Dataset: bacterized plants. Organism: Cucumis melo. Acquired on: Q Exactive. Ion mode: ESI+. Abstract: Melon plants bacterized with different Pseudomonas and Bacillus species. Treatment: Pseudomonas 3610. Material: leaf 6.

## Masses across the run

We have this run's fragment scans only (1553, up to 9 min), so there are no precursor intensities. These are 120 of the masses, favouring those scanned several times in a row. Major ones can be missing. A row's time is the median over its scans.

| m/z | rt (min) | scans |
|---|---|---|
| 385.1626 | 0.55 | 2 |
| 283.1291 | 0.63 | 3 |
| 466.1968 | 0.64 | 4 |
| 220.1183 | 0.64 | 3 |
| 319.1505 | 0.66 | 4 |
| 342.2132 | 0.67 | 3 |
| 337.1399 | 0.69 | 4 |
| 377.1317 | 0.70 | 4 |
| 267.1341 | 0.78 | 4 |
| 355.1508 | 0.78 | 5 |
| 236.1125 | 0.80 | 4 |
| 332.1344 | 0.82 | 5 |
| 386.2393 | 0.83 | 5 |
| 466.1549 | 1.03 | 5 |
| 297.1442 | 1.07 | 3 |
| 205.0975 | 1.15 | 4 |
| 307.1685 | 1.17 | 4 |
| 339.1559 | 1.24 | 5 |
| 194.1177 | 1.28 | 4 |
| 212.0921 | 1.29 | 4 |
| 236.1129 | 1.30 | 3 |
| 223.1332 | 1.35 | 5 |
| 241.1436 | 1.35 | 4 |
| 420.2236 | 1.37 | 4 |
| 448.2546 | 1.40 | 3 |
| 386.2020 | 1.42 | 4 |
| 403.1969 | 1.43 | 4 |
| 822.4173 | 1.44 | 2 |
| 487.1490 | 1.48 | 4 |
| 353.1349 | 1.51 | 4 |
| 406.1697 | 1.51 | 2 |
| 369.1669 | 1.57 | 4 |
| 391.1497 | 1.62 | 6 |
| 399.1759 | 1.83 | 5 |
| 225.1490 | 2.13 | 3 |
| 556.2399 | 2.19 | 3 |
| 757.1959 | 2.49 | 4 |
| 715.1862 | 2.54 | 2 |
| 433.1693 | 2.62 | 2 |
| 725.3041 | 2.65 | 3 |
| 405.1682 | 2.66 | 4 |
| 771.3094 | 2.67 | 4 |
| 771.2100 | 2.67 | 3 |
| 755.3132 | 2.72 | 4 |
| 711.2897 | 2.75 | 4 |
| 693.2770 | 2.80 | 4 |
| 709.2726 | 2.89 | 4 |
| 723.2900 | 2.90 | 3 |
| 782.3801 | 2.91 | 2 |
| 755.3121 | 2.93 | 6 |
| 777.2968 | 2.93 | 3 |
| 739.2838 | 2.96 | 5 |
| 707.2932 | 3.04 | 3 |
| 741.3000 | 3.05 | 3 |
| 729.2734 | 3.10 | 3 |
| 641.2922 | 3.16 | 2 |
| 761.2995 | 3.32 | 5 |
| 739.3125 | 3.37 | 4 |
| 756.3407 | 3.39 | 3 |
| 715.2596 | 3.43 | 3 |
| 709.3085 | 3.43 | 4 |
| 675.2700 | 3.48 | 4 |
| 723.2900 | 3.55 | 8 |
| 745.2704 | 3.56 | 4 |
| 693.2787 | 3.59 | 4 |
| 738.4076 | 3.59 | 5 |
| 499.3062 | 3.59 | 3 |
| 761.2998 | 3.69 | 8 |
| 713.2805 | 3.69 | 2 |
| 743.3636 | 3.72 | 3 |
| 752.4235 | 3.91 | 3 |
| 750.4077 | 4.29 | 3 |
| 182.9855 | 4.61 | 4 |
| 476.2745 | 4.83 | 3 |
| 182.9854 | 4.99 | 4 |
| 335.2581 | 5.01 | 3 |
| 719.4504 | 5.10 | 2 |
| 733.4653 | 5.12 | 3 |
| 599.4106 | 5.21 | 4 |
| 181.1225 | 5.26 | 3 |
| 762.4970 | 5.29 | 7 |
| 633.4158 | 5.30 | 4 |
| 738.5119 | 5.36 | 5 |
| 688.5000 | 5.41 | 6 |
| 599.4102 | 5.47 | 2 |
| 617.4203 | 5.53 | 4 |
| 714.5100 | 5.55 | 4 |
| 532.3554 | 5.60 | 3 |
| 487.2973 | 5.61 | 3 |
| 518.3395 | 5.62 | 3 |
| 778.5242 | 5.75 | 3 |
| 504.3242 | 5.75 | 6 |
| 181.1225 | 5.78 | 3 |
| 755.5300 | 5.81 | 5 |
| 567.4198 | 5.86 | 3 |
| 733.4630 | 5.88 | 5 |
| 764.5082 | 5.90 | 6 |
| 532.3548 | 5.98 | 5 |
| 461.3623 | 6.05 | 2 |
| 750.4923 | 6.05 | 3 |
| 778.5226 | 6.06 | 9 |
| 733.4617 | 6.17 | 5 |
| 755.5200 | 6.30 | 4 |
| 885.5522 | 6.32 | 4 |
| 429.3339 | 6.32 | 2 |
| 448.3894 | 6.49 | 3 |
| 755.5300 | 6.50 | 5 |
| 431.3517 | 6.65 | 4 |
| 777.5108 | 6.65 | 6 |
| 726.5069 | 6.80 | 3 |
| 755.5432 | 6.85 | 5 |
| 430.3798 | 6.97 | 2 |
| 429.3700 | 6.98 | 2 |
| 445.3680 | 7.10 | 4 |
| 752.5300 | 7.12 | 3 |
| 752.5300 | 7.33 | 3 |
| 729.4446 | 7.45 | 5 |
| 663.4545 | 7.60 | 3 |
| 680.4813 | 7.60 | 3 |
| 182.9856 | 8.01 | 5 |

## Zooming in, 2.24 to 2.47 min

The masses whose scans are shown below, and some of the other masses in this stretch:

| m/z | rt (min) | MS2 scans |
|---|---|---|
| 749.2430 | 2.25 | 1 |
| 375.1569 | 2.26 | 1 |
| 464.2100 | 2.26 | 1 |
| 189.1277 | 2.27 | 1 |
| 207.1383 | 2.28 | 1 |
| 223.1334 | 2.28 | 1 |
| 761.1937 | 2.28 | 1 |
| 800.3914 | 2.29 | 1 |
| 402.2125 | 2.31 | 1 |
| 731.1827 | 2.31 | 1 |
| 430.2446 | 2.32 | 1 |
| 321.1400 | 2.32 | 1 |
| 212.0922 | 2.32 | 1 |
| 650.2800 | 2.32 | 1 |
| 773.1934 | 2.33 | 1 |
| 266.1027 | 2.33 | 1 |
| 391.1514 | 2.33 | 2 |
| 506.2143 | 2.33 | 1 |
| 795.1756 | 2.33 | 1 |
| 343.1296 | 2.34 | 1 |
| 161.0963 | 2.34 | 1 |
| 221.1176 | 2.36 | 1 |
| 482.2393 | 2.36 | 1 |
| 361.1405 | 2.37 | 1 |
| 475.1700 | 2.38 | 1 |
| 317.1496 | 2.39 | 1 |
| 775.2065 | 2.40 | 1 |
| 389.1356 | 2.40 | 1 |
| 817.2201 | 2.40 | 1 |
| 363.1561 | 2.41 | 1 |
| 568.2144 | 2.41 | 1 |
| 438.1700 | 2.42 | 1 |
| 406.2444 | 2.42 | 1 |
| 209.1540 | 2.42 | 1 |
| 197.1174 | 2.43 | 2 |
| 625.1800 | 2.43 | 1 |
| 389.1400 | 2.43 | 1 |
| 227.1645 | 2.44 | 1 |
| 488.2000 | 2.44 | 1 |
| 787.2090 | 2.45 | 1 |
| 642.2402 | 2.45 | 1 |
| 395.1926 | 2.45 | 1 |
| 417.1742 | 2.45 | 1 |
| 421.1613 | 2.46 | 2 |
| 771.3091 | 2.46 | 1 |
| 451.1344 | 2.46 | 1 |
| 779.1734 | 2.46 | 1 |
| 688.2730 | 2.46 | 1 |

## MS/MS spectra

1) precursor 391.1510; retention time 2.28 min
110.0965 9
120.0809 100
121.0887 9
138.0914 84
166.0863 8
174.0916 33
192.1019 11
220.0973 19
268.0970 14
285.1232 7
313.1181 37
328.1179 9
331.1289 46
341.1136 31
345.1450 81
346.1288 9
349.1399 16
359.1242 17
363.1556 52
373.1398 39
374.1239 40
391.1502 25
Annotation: Likely formula C19H22N2O7 ([M+H]+, ion C19H23N2O7+).
Peaks:
  110.0965 C7H12N+
  120.0809 C8H10N+
  138.0914 C8H12NO+
  166.0863 C9H12NO2+
  174.0916 C11H12NO+
  192.1019 C11H14NO2+
  220.0973 C12H14NO3+
  268.0970 C16H14NO3+
  285.1232 C16H17N2O3+
  313.1181 C17H17N2O4+
  328.1179 C18H18NO5+
  331.1289 C17H19N2O5+
  341.1136 C18H17N2O5+
  345.1450 C18H21N2O5+
  346.1288 C18H20NO6+
  349.1399 C17H21N2O6+
  359.1242 C18H19N2O6+
  363.1556 C18H23N2O6+
  373.1398 C19H21N2O6+
  374.1239 C19H20NO7+
  391.1502 C19H23N2O7+ (precursor)

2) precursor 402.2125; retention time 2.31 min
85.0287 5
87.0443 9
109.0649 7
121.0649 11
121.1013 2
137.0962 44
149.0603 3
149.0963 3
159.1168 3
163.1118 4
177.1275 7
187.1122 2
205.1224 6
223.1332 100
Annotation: Tentative composition C19H32NO8+. This ion alone may not settle the call.
Peaks:
  85.0287 C4H5O2+
  87.0443 C4H7O2+
  109.0649 C7H9O+
  121.0649 C8H9O+
  137.0962 C9H13O+
  163.1118 C11H15O+
  177.1275 C12H17O+
  205.1224 C13H17O2+
  223.1332 C13H19O3+

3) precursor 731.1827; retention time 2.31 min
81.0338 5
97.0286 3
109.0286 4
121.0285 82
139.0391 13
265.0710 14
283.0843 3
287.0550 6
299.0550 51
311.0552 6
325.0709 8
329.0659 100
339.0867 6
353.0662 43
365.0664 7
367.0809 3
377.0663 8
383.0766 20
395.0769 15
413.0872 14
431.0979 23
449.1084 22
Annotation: Likely formula C34H34O18 ([M+H]+, ion C34H35O18+).
Peaks:
  81.0338 C5H5O+
  109.0286 C6H5O2+
  121.0285 C7H5O2+
  139.0391 C7H7O3+
  265.0710 C13H13O6+
  287.0550 C15H11O6+
  299.0550 C16H11O6+
  311.0552 C17H11O6+
  325.0709 C18H13O6+
  329.0659 C17H13O7+
  339.0867 C19H15O6+
  353.0662 C19H13O7+
  365.0664 C20H13O7+
  377.0663 C21H13O7+
  383.0766 C20H15O8+
  395.0769 C21H15O8+
  413.0872 C21H17O9+
  431.0979 C21H19O10+
  449.1084 C21H21O11+

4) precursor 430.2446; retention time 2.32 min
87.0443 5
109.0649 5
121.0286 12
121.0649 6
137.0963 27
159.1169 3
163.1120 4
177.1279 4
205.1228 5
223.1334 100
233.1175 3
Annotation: Tentative composition C21H36NO8+.
Peaks:
  87.0443 C4H7O2+
  109.0649 C7H9O+
  121.0286 C7H5O2+
  121.0649 C8H9O+
  137.0963 C9H13O+
  163.1120 C11H15O+
  205.1228 C13H17O2+
  223.1334 C13H19O3+

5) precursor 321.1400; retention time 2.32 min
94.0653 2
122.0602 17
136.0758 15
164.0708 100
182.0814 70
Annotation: Ranked ion formulas (unconfirmed): C11H21N4O7+ 0.69; C13H26N2O3PS+ 0.10. Top candidate: [M+H]+ of C11H20N4O7. Assuming C11H21N4O7+: fragments: 182.0814 C9H12NO3+, 164.0708 C9H10NO2+, 136.0758 C8H10NO+, 122.0602 C7H8NO+. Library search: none.

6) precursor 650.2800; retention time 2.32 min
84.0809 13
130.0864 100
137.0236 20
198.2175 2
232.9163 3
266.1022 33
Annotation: Fragments with one fitting formula: 130.0864 C6H12NO2+, 84.0809 C5H10N+. Ranked ion formulas (unconfirmed): C32H44NO13+ 0.15. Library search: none.

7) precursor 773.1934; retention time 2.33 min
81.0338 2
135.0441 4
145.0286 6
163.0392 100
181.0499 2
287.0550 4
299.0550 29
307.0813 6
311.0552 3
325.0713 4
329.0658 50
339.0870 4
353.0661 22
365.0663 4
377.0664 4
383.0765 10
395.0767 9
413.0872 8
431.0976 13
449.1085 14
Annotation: Likely formula C36H36O19 ([M+H]+, ion C36H37O19+).
Peaks:
  145.0286 C9H5O2+
  163.0392 C9H7O3+
  299.0550 C16H11O6+
  307.0813 C15H15O7+
  329.0658 C17H13O7+
  339.0870 C19H15O6+
  353.0661 C19H13O7+
  383.0765 C20H15O8+
  395.0767 C21H15O8+
  413.0872 C21H17O9+
  431.0976 C21H19O10+
  449.1085 C21H21O11+
Possible structures for C36H36O19 [M+H]+ (probability):
  O=C(C=Cc1ccc(O)c(O)c1)OCC1OC(OC2C(c3c(O)cc4oc(-c5ccc(O)c(O)c5)cc(=O)c4c3O)OC(CO)C(O)C2O)C(O)C(O)C1O (in silico): 14%
  O=C(C=Cc1ccc(O)c(O)c1)OCC1OC(Oc2cc3oc(-c4ccc(O)c(O)c4)cc(=O)c3c(O)c2C2OC(CO)C(O)C(O)C2O)C(O)C(O)C1O (in silico): 6%
  none of these: 80%

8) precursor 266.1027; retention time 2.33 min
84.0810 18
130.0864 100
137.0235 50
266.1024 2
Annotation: Likely formula C13H15NO5 ([M+H]+, ion C13H16NO5+).
Peaks:
  84.0810 C5H10N+
  130.0864 C6H12NO2+
  137.0235 C7H5O3+
  266.1024 C13H16NO5+ (precursor)
Possible structures for C13H15NO5 [M+H]+ (probability):
  1-(2,4-dihydroxybenzoyl)piperidine-2-carboxylic acid, O=C(O)C1CCCCN1C(=O)c1ccc(O)cc1O: 16%
  1-(2,5-dihydroxybenzoyl)piperidine-2-carboxylic acid, O=C(O)C1CCCCN1C(=O)c1cc(O)ccc1O: 4%
  CC1(C(=O)O)CCCN1C(=O)c1ccc(O)cc1O: 4%
  1-(2,3-dihydroxybenzoyl)piperidine-2-carboxylic acid, O=C(O)C1CCCCN1C(=O)c1cccc(O)c1O: 4%
  none of these: 72%

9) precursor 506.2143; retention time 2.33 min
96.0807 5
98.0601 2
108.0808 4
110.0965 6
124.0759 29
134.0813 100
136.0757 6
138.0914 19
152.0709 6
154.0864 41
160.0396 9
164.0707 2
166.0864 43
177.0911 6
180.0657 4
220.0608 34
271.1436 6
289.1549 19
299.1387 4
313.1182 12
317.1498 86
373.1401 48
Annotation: Fragments with one fitting formula: 154.0864 C8H12NO2+, 152.0709 C8H10NO2+, 138.0914 C8H12NO+, 136.0757 C8H10NO+, 134.0813 C5H12NO3+, 124.0759 C7H10NO+, 110.0965 C7H12N+, 96.0807 C6H10N+. Ranked ion formulas (unconfirmed): C24H32N3O9+ 0.32. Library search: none.

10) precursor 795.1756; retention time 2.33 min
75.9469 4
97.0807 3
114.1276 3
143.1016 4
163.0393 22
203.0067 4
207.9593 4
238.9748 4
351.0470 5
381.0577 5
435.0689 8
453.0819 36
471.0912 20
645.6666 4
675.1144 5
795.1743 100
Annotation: Comes out with scan 7, and together they fit one molecule, C36H36O19, as [M+H]+ there and [M+Na]+ here. The ion is then C36H36NaO19+.
Peaks:
  163.0393 C9H7O3+
  351.0470 C17H12NaO7+
  381.0577 C18H14NaO8+
  435.0689 C21H16NaO9+
  453.0819 C23H17O10+
  795.1743 C36H36NaO19+ (precursor)
Possible structures for C36H36O19 [M+Na]+ (probability):
  O=C(C=Cc1ccc(O)c(O)c1)OCC1OC(OC2C(c3c(O)cc4oc(-c5ccc(O)c(O)c5)cc(=O)c4c3O)OC(CO)C(O)C2O)C(O)C(O)C1O (in silico): 18%
  O=C(C=Cc1ccc(O)c(O)c1)OCC1OC(Oc2cc3oc(-c4ccc(O)c(O)c4)cc(=O)c3c(O)c2C2OC(CO)C(O)C(O)C2O)C(O)C(O)C1O (in silico): 3%
  none of these: 79%

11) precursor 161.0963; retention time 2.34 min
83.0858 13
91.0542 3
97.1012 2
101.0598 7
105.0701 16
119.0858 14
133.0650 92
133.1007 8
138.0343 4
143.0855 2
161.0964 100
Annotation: Ion formula C11H13O+; adduct and structure open.
Peaks:
  105.0701 C8H9+
  119.0858 C9H11+
  133.0650 C9H9O+
  133.1007 C10H13+
  161.0964 C11H13O+ (precursor)

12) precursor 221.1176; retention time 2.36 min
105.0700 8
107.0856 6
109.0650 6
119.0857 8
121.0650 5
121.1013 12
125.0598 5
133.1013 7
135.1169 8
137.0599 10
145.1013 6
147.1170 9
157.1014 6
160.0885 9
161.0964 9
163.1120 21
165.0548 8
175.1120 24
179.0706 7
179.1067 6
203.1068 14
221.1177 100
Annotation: Likely formula C13H16O3 ([M+H]+, ion C13H17O3+).
Peaks:
  105.0700 C8H9+
  107.0856 C8H11+
  109.0650 C7H9O+
  119.0857 C9H11+
  121.0650 C8H9O+
  121.1013 C9H13+
  125.0598 C7H9O2+
  133.1013 C10H13+
  135.1169 C10H15+
  137.0599 C8H9O2+
  145.1013 C11H13+
  147.1170 C11H15+
  157.1014 C12H13+
  160.0885 C11H12O+•
  161.0964 C11H13O+
  163.1120 C11H15O+
  165.0548 C9H9O3+
  175.1120 C12H15O+
  179.0706 C10H11O3+
  179.1067 C11H15O2+
  203.1068 C13H15O2+
  221.1177 C13H17O3+ (precursor)

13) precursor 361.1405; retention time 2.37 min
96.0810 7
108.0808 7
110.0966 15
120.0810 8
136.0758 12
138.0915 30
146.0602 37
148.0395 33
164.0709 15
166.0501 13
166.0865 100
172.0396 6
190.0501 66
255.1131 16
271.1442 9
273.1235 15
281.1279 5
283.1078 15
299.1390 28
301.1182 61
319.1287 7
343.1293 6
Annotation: Likely formula C18H20N2O6 ([M+H]+, ion C18H21N2O6+).
Peaks:
  96.0810 C6H10N+
  108.0808 C7H10N+
  110.0966 C7H12N+
  120.0810 C8H10N+
  136.0758 C8H10NO+
  138.0915 C8H12NO+
  146.0602 C9H8NO+
  148.0395 C8H6NO2+
  164.0709 C9H10NO2+
  166.0501 C8H8NO3+
  166.0865 C9H12NO2+
  172.0396 C10H6NO2+
  190.0501 C10H8NO3+
  255.1131 C15H15N2O2+
  271.1442 C16H19N2O2+
  273.1235 C15H17N2O3+
  281.1279 C17H17N2O2+
  283.1078 C16H15N2O3+
  299.1390 C17H19N2O3+
  301.1182 C16H17N2O4+
  319.1287 C16H19N2O5+
  343.1293 C18H19N2O5+

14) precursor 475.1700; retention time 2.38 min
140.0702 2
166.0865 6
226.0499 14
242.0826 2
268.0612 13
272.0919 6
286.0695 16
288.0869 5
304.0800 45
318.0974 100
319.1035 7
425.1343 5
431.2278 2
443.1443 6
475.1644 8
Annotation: No confident formula. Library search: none.

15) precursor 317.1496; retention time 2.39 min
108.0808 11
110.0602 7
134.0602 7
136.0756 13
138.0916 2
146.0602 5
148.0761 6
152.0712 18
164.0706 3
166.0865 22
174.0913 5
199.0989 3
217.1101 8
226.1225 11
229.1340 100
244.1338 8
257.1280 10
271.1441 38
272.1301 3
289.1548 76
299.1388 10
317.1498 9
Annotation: Ion formula C17H21N2O4+; adduct and structure open.
Peaks:
  108.0808 C7H10N+
  110.0602 C6H8NO+
  134.0602 C8H8NO+
  136.0756 C8H10NO+
  146.0602 C9H8NO+
  148.0761 C9H10NO+
  152.0712 C8H10NO2+
  166.0865 C9H12NO2+
  174.0913 C11H12NO+
  226.1225 C15H16NO+
  229.1340 C14H17N2O+
  244.1338 C15H18NO2+
  257.1280 C15H17N2O2+
  271.1441 C16H19N2O2+
  289.1548 C16H21N2O3+
  299.1388 C17H19N2O3+
  317.1498 C17H21N2O4+ (precursor)

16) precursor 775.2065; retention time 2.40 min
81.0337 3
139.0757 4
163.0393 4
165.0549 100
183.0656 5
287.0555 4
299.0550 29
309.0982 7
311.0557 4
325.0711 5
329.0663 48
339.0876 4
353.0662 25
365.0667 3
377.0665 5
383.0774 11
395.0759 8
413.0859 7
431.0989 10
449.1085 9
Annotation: Likely formula C36H38O19 ([M+H]+, ion C36H39O19+).
Peaks:
  163.0393 C9H7O3+
  165.0549 C9H9O3+
  183.0656 C9H11O4+
  299.0550 C16H11O6+
  309.0982 C15H17O7+
  325.0711 C18H13O6+
  329.0663 C17H13O7+
  353.0662 C19H13O7+
  377.0665 C21H13O7+
  383.0774 C20H15O8+
  395.0759 C21H15O8+
  413.0859 C21H17O9+
  431.0989 C21H19O10+
  449.1085 C21H21O11+

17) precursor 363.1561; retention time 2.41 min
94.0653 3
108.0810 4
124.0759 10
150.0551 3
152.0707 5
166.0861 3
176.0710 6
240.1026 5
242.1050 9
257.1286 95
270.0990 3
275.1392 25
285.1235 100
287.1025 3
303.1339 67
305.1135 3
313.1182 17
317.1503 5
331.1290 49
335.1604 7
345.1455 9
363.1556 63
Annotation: Likely formula C18H22N2O6 ([M+H]+, ion C18H23N2O6+).
Peaks:
  108.0810 C7H10N+
  124.0759 C7H10NO+
  152.0707 C8H10NO2+
  176.0710 C10H10NO2+
  240.1026 C15H14NO2+
  257.1286 C15H17N2O2+
  275.1392 C15H19N2O3+
  285.1235 C16H17N2O3+
  303.1339 C16H19N2O4+
  313.1182 C17H17N2O4+
  317.1503 C17H21N2O4+
  331.1290 C17H19N2O5+
  335.1604 C17H23N2O5+
  345.1455 C18H21N2O5+
  363.1556 C18H23N2O6+ (precursor)

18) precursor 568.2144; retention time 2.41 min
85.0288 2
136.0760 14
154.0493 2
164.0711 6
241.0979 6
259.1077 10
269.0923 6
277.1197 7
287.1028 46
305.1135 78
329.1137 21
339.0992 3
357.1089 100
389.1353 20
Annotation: Tentative composition C25H34N3O12+. This ion alone may not settle the call.
Peaks:
  136.0760 C8H10NO+
  164.0711 C9H10NO2+
  241.0979 C14H13N2O2+
  259.1077 C14H15N2O3+
  269.0923 C15H13N2O3+
  277.1197 C14H17N2O4+
  287.1028 C15H15N2O4+
  305.1135 C15H17N2O5+
  329.1137 C17H17N2O5+
  357.1089 C18H17N2O6+
  389.1353 C19H21N2O7+

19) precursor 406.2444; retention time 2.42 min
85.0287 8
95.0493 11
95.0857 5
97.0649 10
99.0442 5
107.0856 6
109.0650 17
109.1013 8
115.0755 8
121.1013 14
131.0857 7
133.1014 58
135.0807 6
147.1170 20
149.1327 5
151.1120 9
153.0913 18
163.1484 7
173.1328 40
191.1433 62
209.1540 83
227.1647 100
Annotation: Likely formula C19H32O8 ([M+NH4]+, ion C19H36NO8+).
Peaks:
  85.0287 C4H5O2+
  95.0493 C6H7O+
  95.0857 C7H11+
  97.0649 C6H9O+
  99.0442 C5H7O2+
  107.0856 C8H11+
  109.0650 C7H9O+
  109.1013 C8H13+
  115.0755 C6H11O2+
  121.1013 C9H13+
  131.0857 C10H11+
  133.1014 C10H13+
  135.0807 C9H11O+
  147.1170 C11H15+
  149.1327 C11H17+
  151.1120 C10H15O+
  153.0913 C9H13O2+
  163.1484 C12H19+
  173.1328 C13H17+
  191.1433 C13H19O+
  209.1540 C13H21O2+
  227.1647 C13H23O3+

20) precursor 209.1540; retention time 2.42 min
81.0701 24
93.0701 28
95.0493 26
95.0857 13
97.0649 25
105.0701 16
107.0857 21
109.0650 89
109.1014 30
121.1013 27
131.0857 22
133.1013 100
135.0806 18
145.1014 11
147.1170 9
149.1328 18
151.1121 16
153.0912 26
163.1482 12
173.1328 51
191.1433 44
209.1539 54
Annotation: Ion formula C13H21O2+; adduct and structure open.
Peaks:
  81.0701 C6H9+
  93.0701 C7H9+
  95.0493 C6H7O+
  95.0857 C7H11+
  97.0649 C6H9O+
  105.0701 C8H9+
  107.0857 C8H11+
  109.0650 C7H9O+
  109.1014 C8H13+
  121.1013 C9H13+
  131.0857 C10H11+
  133.1013 C10H13+
  135.0806 C9H11O+
  145.1014 C11H13+
  147.1170 C11H15+
  149.1328 C11H17+
  151.1121 C10H15O+
  153.0912 C9H13O2+
  163.1482 C12H19+
  173.1328 C13H17+
  191.1433 C13H19O+
  209.1539 C13H21O2+ (precursor)

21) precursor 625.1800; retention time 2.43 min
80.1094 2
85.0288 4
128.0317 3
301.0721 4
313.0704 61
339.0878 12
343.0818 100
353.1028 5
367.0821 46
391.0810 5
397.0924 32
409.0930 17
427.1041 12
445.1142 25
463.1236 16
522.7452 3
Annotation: Ion formula C28H33O16+; adduct and structure open.
Peaks:
  313.0704 C17H13O6+
  339.0878 C19H15O6+
  343.0818 C18H15O7+
  353.1028 C20H17O6+
  367.0821 C20H15O7+
  397.0924 C21H17O8+
  427.1041 C22H19O9+
  445.1142 C22H21O10+
  463.1236 C22H23O11+

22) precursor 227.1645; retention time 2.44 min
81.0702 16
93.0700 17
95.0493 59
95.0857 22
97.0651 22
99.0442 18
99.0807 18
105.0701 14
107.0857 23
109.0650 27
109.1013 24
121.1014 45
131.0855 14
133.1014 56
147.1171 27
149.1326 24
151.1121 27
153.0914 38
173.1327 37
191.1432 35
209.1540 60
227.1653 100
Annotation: Ion formula C13H23O3+; adduct and structure open.
Peaks:
  81.0702 C6H9+
  93.0700 C7H9+
  95.0493 C6H7O+
  95.0857 C7H11+
  97.0651 C6H9O+
  99.0442 C5H7O2+
  99.0807 C6H11O+
  105.0701 C8H9+
  107.0857 C8H11+
  109.0650 C7H9O+
  109.1013 C8H13+
  121.1014 C9H13+
  131.0855 C10H11+
  133.1014 C10H13+
  147.1171 C11H15+
  149.1326 C11H17+
  151.1121 C10H15O+
  153.0914 C9H13O2+
  173.1327 C13H17+
  191.1432 C13H19O+
  209.1540 C13H21O2+
  227.1653 C13H23O3+ (precursor)

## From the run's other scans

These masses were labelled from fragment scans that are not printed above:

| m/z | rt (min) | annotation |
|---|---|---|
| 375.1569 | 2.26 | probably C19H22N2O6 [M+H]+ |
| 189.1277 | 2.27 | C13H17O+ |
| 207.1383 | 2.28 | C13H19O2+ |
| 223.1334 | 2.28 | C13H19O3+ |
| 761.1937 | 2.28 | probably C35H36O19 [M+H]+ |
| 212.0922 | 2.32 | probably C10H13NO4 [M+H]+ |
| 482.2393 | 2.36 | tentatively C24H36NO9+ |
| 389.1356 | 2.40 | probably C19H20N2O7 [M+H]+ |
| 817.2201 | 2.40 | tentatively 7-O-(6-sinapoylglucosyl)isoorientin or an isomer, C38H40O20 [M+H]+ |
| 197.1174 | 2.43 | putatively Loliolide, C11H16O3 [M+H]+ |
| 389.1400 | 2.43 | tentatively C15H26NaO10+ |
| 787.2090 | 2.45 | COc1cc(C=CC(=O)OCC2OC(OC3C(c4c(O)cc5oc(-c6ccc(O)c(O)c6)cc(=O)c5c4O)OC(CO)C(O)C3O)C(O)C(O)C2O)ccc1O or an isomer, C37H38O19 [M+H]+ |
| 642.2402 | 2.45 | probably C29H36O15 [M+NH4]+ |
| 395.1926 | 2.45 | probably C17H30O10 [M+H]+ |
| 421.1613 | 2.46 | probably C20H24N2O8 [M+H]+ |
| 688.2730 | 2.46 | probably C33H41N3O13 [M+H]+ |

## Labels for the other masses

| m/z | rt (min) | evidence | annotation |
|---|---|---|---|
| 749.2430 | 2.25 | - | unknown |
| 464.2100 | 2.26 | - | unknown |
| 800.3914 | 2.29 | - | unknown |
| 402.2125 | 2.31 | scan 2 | tentatively C19H32NO8+ |
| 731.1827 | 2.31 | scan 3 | probably C34H34O18 [M+H]+ |
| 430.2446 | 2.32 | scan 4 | tentatively C21H36NO8+ |
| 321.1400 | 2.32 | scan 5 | unknown |
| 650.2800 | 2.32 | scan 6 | unknown |
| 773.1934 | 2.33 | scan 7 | probably C36H36O19 [M+H]+ |
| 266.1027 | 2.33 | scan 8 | probably C13H15NO5 [M+H]+ |
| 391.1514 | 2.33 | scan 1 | probably C19H22N2O7 [M+H]+ |
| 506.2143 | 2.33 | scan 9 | unknown |
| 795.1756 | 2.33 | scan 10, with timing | probably [M+Na]+ of the molecule that gives 773.1934 (C36H36O19) |
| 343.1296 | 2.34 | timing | probably [M+H-H2O]+ of the molecule that gives 361.1405 (C18H20N2O6) |
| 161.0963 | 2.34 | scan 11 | C11H13O+ |
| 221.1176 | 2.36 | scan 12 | probably C13H16O3 [M+H]+ |
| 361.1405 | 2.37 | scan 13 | probably C18H20N2O6 [M+H]+ |
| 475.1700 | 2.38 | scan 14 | unknown |
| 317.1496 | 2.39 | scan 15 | C17H21N2O4+ |
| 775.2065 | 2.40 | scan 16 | probably C36H38O19 [M+H]+ |
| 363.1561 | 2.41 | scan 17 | probably C18H22N2O6 [M+H]+ |
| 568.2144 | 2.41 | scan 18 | tentatively C25H34N3O12+ |
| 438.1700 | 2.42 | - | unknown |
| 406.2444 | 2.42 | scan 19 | probably C19H32O8 [M+NH4]+ |
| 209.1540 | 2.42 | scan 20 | C13H21O2+ |
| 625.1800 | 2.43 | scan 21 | C28H33O16+ |
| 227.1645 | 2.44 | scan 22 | C13H23O3+ |
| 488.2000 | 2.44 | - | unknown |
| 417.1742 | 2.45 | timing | probably [M+Na]+ of the molecule that gives 395.1926 (C17H30O10) |
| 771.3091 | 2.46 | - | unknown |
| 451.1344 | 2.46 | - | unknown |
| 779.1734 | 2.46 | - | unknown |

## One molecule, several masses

- At 2.33 min, 2 masses probably come from one molecule, C36H36O19: 773.1934 [M+H]+ and 795.1756 [M+Na]+.
- At 2.37 min, 2 masses probably come from one molecule, C18H20N2O6: 361.1405 [M+H]+ and 343.1296 [M+H-H2O]+.
- At 2.45 min, 2 masses probably come from one molecule, C17H30O10: 395.1926 [M+H]+ and 417.1742 [M+Na]+.